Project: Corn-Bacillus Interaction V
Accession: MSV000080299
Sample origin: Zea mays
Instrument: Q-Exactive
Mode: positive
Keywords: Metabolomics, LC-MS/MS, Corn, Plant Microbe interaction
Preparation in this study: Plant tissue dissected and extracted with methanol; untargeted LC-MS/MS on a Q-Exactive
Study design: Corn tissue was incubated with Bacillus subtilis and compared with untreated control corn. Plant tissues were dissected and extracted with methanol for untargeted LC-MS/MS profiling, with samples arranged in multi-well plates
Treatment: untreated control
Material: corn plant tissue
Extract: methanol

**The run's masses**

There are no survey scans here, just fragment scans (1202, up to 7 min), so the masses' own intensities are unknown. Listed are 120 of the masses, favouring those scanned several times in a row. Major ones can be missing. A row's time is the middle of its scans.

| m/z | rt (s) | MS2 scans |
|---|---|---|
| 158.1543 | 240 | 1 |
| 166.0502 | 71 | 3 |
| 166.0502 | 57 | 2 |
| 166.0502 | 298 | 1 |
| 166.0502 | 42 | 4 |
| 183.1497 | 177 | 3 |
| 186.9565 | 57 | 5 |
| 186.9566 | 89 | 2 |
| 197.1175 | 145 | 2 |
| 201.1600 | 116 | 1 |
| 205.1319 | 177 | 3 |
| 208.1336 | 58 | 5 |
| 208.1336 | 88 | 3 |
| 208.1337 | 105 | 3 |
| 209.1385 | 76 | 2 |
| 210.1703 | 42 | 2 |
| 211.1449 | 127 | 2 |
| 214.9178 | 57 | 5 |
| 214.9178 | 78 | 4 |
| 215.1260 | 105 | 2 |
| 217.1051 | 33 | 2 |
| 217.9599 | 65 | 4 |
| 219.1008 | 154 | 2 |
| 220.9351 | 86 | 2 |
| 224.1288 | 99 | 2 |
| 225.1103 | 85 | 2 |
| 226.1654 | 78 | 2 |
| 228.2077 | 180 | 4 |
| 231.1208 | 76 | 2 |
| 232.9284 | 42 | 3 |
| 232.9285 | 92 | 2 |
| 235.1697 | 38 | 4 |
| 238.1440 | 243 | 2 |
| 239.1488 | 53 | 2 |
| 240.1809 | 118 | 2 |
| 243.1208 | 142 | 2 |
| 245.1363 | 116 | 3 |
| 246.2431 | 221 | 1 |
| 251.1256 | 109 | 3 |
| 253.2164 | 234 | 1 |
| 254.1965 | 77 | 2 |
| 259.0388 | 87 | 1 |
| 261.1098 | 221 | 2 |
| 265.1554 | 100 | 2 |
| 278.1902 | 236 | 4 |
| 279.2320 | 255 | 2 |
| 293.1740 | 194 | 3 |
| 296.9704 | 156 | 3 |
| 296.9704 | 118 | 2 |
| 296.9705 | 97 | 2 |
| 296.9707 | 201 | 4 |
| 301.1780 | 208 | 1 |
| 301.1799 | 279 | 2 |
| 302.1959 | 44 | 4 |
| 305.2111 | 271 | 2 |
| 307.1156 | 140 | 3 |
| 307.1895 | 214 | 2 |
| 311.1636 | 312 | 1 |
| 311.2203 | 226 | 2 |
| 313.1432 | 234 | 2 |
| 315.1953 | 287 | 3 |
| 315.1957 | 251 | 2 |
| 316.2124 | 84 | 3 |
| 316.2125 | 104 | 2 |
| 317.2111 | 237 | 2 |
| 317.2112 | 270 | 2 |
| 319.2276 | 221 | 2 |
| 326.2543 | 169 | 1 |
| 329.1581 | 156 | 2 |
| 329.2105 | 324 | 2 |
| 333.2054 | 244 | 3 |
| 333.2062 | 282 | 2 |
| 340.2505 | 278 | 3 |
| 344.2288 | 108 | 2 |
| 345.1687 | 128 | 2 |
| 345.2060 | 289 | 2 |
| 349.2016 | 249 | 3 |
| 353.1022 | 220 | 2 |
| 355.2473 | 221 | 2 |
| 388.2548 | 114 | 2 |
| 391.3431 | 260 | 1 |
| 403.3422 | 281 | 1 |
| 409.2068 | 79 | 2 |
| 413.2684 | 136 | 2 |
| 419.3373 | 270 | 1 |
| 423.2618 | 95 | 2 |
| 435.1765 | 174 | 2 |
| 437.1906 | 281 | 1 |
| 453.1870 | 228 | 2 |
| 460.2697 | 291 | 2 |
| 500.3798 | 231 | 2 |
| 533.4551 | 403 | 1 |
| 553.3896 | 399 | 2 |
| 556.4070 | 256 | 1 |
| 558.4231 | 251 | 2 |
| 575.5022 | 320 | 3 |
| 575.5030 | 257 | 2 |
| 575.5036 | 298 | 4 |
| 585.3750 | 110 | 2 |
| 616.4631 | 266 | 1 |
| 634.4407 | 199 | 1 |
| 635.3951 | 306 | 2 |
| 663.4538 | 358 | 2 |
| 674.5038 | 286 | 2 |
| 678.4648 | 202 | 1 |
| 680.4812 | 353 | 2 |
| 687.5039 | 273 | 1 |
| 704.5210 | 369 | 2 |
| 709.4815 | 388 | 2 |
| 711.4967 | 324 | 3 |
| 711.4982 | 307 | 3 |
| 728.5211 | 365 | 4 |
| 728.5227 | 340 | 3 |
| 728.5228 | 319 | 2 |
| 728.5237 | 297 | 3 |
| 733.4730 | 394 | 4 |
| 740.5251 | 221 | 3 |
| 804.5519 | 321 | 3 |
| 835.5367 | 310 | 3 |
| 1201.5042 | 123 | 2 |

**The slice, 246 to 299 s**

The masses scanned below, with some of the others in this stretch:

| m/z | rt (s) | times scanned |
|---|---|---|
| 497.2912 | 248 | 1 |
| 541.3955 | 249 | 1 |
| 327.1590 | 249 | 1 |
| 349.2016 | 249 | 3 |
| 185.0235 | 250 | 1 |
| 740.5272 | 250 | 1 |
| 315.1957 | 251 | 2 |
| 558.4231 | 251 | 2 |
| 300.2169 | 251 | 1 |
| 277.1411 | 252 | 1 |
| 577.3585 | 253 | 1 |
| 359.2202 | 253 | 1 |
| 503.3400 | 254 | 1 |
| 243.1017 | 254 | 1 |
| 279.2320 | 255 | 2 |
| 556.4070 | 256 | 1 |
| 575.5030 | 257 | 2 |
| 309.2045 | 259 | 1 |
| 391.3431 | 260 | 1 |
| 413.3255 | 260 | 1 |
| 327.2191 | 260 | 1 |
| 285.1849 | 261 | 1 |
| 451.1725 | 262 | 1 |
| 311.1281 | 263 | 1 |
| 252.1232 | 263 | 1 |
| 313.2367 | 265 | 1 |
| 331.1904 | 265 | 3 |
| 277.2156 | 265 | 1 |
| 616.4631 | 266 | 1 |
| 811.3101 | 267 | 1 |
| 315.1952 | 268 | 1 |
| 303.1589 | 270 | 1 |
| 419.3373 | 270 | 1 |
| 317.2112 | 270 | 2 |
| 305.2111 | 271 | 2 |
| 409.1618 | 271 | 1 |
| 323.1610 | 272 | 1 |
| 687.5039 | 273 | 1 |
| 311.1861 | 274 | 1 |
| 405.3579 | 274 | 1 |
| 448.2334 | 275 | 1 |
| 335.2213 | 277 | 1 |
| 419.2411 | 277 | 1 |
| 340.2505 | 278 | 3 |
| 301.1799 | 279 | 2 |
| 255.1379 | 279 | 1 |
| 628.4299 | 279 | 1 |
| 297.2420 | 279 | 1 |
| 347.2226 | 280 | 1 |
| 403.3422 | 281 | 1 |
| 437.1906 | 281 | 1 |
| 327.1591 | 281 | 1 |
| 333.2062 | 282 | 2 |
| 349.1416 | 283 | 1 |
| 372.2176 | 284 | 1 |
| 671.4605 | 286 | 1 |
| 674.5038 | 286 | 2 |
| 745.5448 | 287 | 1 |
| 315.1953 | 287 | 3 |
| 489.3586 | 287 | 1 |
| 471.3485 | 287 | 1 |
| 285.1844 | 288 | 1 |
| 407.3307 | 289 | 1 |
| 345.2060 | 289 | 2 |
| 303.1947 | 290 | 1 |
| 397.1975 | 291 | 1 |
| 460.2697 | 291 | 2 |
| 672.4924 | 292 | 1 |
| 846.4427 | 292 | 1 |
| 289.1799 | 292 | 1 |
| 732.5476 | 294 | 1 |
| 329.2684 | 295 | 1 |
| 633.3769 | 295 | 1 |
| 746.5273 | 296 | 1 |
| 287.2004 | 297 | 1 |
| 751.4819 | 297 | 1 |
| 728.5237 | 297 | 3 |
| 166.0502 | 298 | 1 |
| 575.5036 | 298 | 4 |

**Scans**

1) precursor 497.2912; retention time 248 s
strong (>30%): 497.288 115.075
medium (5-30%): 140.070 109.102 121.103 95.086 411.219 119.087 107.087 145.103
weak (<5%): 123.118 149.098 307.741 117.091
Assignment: Tentative composition C30H41O6+. A better scan would help confirm this.

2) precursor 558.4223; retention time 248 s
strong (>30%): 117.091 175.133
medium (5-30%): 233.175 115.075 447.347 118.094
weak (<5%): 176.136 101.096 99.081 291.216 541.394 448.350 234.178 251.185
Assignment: Peaks explained: 233.175 C12H25O4+, 175.133 C9H19O3+, 117.091 C6H13O2+. [M+NH4]+ of C27H56O10; best candidate, uncertain: PPG (9), CC(O)COC(C)COC(C)COC(C)COC(C)COC(C)COC(C)COC(C)COC(C)CO. Likely class: Organooxygen compounds.
Structure candidates for C27H56O10 [M+NH4]+, most likely first: PPG (9), CC(O)COC(C)COC(C)COC(C)COC(C)COC(C)COC(C)COC(C)COC(C)CO (0.67); something else (0.33)

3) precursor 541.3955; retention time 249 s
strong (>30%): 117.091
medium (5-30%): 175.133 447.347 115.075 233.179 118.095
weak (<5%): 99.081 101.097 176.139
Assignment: Appears at about the same time as scan 2, and the two masses fit one molecule, C27H56O10, as [M+NH4]+ there and [M+H]+ here. Peaks explained: 175.133 C9H19O3+, 117.091 C6H13O2+, 115.075 C6H11O2+, 99.081 C6H11O+. [M+H]+ of C27H56O10; best candidate, uncertain: PPG (9), CC(O)COC(C)COC(C)COC(C)COC(C)COC(C)COC(C)COC(C)COC(C)CO.
Structure candidates for C27H56O10 [M+H]+, most likely first: PPG (9), CC(O)COC(C)COC(C)COC(C)COC(C)COC(C)COC(C)COC(C)COC(C)CO (0.67); something else (0.33)

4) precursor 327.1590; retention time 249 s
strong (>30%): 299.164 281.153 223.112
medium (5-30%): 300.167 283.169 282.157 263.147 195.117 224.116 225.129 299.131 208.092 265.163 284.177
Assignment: The ion is C20H23O4+.
Structure candidates, most likely first: CC12CCCC3(C)C1=C(OC2=O)C(=O)c1cc(C(C)(C)O)ccc13 as [M+H]+ (0.32); Cc1c2c3c(cc(=O)c1C)CCC14C(=O)OC(CC1C)C(C2)C34O as [M+H]+ (0.06); CC1(C(=O)O)CCCC2(C)C1=C(O)C(=O)c1cc(C(C)(C)O)ccc12 as [M+H-H2O]+ (0.05); Cc1cc(=O)c(C)c2c3c1CC1C4CC(C)C(CC2)(C(=O)O4)C31O as [M+H]+ (0.05); something else (0.52)

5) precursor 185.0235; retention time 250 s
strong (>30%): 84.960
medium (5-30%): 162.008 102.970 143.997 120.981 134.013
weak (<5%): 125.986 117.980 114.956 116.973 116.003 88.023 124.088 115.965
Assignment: Probably not a sample metabolite as such: calcium adduct ion, CaC5H9N2O3+.

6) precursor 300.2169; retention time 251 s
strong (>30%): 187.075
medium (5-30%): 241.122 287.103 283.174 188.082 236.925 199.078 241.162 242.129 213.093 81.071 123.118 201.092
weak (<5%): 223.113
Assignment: Peaks explained: 123.118 C9H15+, 81.071 C6H9+. Tentative composition C16H30NO4+. Some main peaks are unassigned, so the spectrum may be mixed.

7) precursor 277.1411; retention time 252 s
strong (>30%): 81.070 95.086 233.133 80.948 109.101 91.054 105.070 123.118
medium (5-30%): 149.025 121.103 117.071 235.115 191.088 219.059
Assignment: Low-mass fragments fit 109.101 C8H13+, 105.070 C8H9+, 95.086 C7H11+, 91.054 C7H7+, 81.070 C6H9+. Often a marker: 91.054 (benzyl or tropylium); isomers are possible.

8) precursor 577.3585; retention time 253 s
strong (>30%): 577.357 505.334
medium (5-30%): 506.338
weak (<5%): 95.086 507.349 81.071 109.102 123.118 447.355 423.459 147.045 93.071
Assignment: Tentative composition C27H54NaO11+. A better scan would help confirm this.
Structure candidates for C27H54O11 [M+Na]+, most likely first: CCCCCCCCOCCOCCOCCOCCOCCOCCOCCOCCOCCC(=O)O (0.32); something else (0.68)

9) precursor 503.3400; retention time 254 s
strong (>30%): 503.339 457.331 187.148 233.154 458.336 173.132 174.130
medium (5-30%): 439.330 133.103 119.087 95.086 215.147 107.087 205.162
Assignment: Ion C30H47O6+, likely [M+H]+ of C30H46O6; structure open. Likely class: Prenol lipids.

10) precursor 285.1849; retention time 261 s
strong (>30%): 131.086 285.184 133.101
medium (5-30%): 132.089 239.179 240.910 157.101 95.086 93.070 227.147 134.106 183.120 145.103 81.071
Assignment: Mass differences fit CH2O2 to 239.179. Tentative composition C19H25O2+. May be an in-source fragment.

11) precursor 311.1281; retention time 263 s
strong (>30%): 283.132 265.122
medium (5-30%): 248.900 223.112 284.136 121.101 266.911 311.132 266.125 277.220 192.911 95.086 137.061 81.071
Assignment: The ion is C19H19O4+.

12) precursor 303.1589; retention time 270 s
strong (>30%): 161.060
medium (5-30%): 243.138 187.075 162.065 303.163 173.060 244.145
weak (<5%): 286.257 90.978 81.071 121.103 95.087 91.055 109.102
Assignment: Mass differences fit C2H4O2 to 243.138. Ion C18H23O4+, likely [M+H]+ of C18H22O4; structure open.
Structure candidates for C18H22O4 [M+H]+, most likely first: COC(=O)C1(C)CCCC2(C)c3ccc(O)cc3C(=O)CC12 (0.10); COC(=O)C1(C)CCCC2(C)c3cc(O)c(O)cc3C=CC12 (0.08); COC(=O)C1(C)CCCC2(C)c3cc(O)ccc3C(=O)CC12 (in silico) (0.03); something else (0.79)

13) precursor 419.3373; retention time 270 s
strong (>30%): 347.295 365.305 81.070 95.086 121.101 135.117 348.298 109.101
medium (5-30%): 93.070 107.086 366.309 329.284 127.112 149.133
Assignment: Mass differences fit 3 H2O to 365.305. Low-mass fragments fit 135.117 C10H15+, 121.101 C9H13+, 109.101 C8H13+, 95.086 C7H11+, 81.070 C6H9+. Ranked ion formulas (unconfirmed): C23H47O6+, score 0.38.

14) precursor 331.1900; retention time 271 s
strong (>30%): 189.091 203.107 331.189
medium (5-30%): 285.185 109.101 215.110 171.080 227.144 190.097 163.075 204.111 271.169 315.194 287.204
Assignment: Mass differences fit CH2O2 to 285.185. Ion C20H27O4+, likely [M+H]+ of C20H26O4; structure open.
Structure candidates for C20H26O4 [M+H]+, most likely first: 15-Hydroxy-7-oxodehydroabietic acid, CC(C)(O)c1ccc2c(c1)C(=O)CC1C(C)(C(=O)O)CCCC21C (0.16); CC(C(=O)O)c1ccc2c(c1)CCC1C(C)(C(=O)O)CCCC21C (0.04); something else (0.80)

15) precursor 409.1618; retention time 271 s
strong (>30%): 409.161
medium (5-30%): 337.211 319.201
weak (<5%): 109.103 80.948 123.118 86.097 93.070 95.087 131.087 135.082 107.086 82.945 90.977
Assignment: Low-mass fragments fit 131.087 C10H11+, 123.118 C9H15+, 95.087 C7H11+, 93.070 C7H9+, 86.097 C5H12N+. Often a marker: 86.097 (leucine or isoleucine immonium); isomers are possible.

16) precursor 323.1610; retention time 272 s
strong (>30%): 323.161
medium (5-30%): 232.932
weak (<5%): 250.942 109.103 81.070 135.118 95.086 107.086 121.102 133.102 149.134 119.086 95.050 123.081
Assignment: Ion C19H24NaO3+, likely [M+Na]+ of C19H24O3; structure open. Another ion of the same compound would help confirm this.

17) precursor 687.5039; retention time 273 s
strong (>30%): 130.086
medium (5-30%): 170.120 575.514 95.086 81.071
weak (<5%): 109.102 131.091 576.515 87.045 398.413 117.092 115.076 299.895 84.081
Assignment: Low-mass fragments fit 95.086 C7H11+, 81.071 C6H9+.

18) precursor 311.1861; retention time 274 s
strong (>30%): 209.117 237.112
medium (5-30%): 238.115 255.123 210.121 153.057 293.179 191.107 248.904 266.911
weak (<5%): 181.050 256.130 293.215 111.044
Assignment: Mass differences fit C4H8 to 255.123. Ion C17H27O5+, likely [M+H]+ of C17H26O5; structure open.

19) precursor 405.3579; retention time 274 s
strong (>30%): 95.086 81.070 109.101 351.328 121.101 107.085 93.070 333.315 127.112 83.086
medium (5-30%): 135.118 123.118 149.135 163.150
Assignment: Mass differences fit 3 H2O to 351.328. Low-mass fragments fit 121.101 C9H13+, 109.101 C8H13+, 107.085 C8H11+, 95.086 C7H11+, 81.070 C6H9+. Ranked ion formulas (unconfirmed): C23H49O5+, score 0.39.

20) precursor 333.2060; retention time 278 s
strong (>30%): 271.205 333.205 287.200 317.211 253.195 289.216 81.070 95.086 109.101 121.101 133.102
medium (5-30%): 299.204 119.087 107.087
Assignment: The ion is C20H29O4+.

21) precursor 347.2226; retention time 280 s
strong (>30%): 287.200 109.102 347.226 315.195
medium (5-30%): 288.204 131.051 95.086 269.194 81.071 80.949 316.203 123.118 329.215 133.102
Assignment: Ion C21H31O4+, likely [M+H]+ of C21H30O4; structure open.

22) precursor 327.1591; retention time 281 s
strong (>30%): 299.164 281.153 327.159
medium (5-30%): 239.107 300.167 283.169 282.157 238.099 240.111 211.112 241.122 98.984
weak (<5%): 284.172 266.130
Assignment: Fragment formulas: 299.164 C19H23O3+, 281.153 C19H21O2+, 239.107 C16H15O2+. The ion is C20H23O4+.

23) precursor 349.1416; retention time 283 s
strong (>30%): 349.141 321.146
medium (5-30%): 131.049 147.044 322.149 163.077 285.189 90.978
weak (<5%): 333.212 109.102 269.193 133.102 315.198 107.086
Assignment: Mass differences fit CO to 321.146. Fragment formulas: 321.146 C19H22NaO3+, 147.044 C9H7O2+, 131.049 C9H7O+. Tentative composition C20H22NaO4+.

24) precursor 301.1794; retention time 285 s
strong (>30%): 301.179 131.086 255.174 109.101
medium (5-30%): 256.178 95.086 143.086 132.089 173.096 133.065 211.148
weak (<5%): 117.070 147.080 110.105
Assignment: The ion is C19H25O3+. Likely class: Prenol lipids.

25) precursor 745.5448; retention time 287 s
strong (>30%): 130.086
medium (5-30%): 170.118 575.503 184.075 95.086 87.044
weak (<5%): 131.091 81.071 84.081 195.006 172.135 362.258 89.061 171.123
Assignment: Low-mass fragments fit 95.086 C7H11+, 87.044 C4H7O2+.

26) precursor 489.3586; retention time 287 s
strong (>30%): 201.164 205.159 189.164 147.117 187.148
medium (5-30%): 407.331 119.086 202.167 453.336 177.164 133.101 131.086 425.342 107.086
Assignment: Assigned ions: 205.159 C14H21O+, 201.164 C15H21+. euscaphic acid, C30H48O5, [M+H]+, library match (level 2). SMILES CC1CCC2(C(=O)O)CCC3(C)C(=CCC4C5(C)CC(O)C(O)C(C)(C)C5CCC43C)C2C1(C)O The spectrum does not separate it from arjunic acid (CC1(C)CCC2(C(=O)O)CCC3(C)C(=CCC4C5(C)CC(O)C(O)C(C)(C)C5CCC43C)C2C1O).

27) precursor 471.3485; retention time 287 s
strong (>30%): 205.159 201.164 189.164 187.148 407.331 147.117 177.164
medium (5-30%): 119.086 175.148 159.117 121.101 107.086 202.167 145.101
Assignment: Appears at about the same time as scan 26, and together they fit one molecule, C30H48O5, as [M+H]+ there and [M+H-H2O]+ here. The ion is then C30H47O4+.

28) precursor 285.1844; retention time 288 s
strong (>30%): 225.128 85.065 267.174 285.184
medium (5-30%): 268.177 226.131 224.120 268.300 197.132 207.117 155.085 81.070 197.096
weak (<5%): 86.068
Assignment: Assigned ions: 267.174 C19H23O+, 225.128 C16H17O+, 197.132 C15H17+, 85.065 C5H9O+. The ion is C19H25O2+.

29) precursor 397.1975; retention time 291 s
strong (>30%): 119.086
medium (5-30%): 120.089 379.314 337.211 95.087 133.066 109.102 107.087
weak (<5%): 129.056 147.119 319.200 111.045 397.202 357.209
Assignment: The ion is C24H29O5+.
Structure candidates for C24H30O6 [M+H-H2O]+, most likely first: Dimethyldibenzylidene sorbitol, Cc1ccc(C2OC3COC(c4ccc(C)c(C)c4)OC3C(C(O)CO)O2)cc1C (0.21); Cc1ccc(C)c(C2OC3COC(c4cc(C)ccc4C)OC3C(C(O)CO)O2)c1 (0.07); something else (0.72)

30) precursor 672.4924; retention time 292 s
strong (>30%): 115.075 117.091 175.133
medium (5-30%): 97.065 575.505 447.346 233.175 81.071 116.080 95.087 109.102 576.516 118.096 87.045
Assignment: Ion C33H70NO12+, likely [M+NH4]+ of C33H66O12; structure open.
Structure candidates for C33H66O12 [M+NH4]+, most likely first: CC(O)COC(C)COC(C)COC(C)COC(C)COC(C)COC(C)COC(C)COC(C)COC(C)COCC1CO1 (in silico) (0.13); something else (0.87)

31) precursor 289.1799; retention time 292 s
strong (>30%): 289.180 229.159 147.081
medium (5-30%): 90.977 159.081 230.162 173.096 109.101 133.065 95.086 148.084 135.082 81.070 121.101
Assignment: Ion C18H25O3+, likely [M+H]+ of C18H24O3; structure open.
Structure candidates for C18H24O3 [M+H]+, most likely first: COC(=O)C1(C)CCCC2(C)c3cc(O)ccc3CCC12 (0.14); COC(=O)C1(C)CCCC2(C)c3ccc(O)cc3CCC12 (0.05); COC(=O)C1(C)CCC2c3ccc(O)cc3CCC2C1C (0.04); something else (0.77)

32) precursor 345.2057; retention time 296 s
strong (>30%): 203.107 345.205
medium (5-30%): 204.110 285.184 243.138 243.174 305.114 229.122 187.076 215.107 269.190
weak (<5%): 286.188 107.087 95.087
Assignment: Peaks explained: 285.184 C19H25O2+, 243.174 C17H23O+, 243.138 C16H19O2+, 229.122 C15H17O2+, 203.107 C13H15O2+, 187.076 C12H11O2+. Ion C21H29O4+, likely [M+H]+ of C21H28O4; structure open. Likely class: Prenol lipids.

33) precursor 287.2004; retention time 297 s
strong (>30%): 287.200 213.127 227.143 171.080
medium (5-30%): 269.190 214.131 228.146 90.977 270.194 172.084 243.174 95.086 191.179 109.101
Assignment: The ion is C19H27O2+.

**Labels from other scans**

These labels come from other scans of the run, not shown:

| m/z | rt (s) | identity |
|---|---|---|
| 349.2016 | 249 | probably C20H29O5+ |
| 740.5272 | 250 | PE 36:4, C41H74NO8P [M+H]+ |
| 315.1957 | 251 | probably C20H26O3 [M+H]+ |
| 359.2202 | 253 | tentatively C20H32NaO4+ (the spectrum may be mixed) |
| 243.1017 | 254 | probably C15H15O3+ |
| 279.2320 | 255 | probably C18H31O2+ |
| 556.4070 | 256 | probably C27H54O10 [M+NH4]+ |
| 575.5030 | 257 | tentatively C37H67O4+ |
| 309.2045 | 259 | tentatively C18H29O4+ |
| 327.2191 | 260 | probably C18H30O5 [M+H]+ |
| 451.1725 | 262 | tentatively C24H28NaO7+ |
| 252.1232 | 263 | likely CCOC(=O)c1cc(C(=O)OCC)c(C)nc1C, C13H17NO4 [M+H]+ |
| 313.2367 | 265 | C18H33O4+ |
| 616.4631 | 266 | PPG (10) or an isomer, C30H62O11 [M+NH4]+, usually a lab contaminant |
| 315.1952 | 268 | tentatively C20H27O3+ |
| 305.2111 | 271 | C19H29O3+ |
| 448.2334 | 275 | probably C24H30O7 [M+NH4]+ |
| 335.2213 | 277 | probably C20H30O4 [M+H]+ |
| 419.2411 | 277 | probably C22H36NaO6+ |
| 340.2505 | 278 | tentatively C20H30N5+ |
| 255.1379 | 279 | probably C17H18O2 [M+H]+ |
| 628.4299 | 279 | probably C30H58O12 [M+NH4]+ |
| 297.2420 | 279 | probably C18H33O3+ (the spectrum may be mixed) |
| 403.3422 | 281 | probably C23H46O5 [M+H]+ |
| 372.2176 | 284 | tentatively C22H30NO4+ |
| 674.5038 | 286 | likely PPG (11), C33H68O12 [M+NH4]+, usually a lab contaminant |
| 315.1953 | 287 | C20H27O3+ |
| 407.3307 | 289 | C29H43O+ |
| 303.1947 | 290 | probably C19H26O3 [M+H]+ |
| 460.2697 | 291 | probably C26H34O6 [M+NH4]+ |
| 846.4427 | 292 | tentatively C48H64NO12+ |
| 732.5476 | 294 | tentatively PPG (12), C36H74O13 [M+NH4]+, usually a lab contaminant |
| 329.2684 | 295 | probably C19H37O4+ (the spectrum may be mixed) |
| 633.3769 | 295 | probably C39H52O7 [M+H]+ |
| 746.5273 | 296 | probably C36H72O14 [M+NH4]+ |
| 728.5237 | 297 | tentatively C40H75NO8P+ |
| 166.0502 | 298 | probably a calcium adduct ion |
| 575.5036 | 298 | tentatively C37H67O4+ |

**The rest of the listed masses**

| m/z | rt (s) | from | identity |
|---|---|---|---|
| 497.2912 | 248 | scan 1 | tentatively C30H41O6+ |
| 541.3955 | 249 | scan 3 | tentatively PPG (9), C27H56O10 [M+H]+, usually a lab contaminant |
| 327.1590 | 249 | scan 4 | C20H23O4+ |
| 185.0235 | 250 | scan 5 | probably a calcium adduct ion |
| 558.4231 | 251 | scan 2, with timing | probably [M+NH4]+ of the molecule that gives 541.3955 (tentatively PPG (9)), usually a lab contaminant |
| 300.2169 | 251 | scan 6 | tentatively C16H30NO4+ (the spectrum may be mixed) |
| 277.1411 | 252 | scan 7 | unlabelled |
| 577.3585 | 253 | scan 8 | tentatively C27H54NaO11+ |
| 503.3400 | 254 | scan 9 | probably C30H46O6 [M+H]+ |
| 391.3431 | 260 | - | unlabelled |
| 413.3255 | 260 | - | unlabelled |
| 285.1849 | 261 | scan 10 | tentatively C19H25O2+ |
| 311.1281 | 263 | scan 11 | C19H19O4+ |
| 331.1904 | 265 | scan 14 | probably C20H26O4 [M+H]+ |
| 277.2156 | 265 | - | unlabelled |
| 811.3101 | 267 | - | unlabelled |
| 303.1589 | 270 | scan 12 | probably C18H22O4 [M+H]+ |
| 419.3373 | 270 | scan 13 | unlabelled |
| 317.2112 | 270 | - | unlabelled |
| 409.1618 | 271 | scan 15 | unlabelled |
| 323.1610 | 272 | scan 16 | probably C19H24O3 [M+Na]+ |
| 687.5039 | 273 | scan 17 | unlabelled |
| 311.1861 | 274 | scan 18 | probably C17H26O5 [M+H]+ |
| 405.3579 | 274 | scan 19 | unlabelled |
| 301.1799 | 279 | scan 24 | C19H25O3+ |
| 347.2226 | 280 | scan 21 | probably C21H30O4 [M+H]+ |
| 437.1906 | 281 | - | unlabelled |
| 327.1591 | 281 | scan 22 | C20H23O4+ |
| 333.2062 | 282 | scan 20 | C20H29O4+ |
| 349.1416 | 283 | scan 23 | tentatively C20H22NaO4+ |
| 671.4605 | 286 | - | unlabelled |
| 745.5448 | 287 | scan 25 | unlabelled |
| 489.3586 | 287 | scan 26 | putatively euscaphic acid or an isomer, C30H48O5 [M+H]+ |
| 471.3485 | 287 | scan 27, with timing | probably [M+H-H2O]+ of the molecule that gives 489.3586 (putatively euscaphic acid or an isomer) |
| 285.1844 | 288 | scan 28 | C19H25O2+ |
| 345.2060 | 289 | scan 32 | probably C21H28O4 [M+H]+ |
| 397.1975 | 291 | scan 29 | C24H29O5+ |
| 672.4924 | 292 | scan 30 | probably C33H66O12 [M+NH4]+ |
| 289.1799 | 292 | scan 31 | probably C18H24O3 [M+H]+ |
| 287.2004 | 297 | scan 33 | C19H27O2+ |
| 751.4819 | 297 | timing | probably [M+Na]+ of the molecule that gives 746.5273 (C36H72O14) |

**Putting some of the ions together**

- At 249 s, 2 masses probably come from one molecule, tentatively PPG (9) (C27H56O10), usually a lab contaminant: 541.3955 [M+H]+ and 558.4231 [M+NH4]+.
- At 287 s, 2 masses probably come from one molecule, putatively euscaphic acid or an isomer (C30H48O5): 489.3586 [M+H]+ and 471.3485 [M+H-H2O]+.
- At 296 s, 2 masses probably come from one molecule, C36H72O14: 746.5273 [M+NH4]+ and 751.4819 [M+Na]+.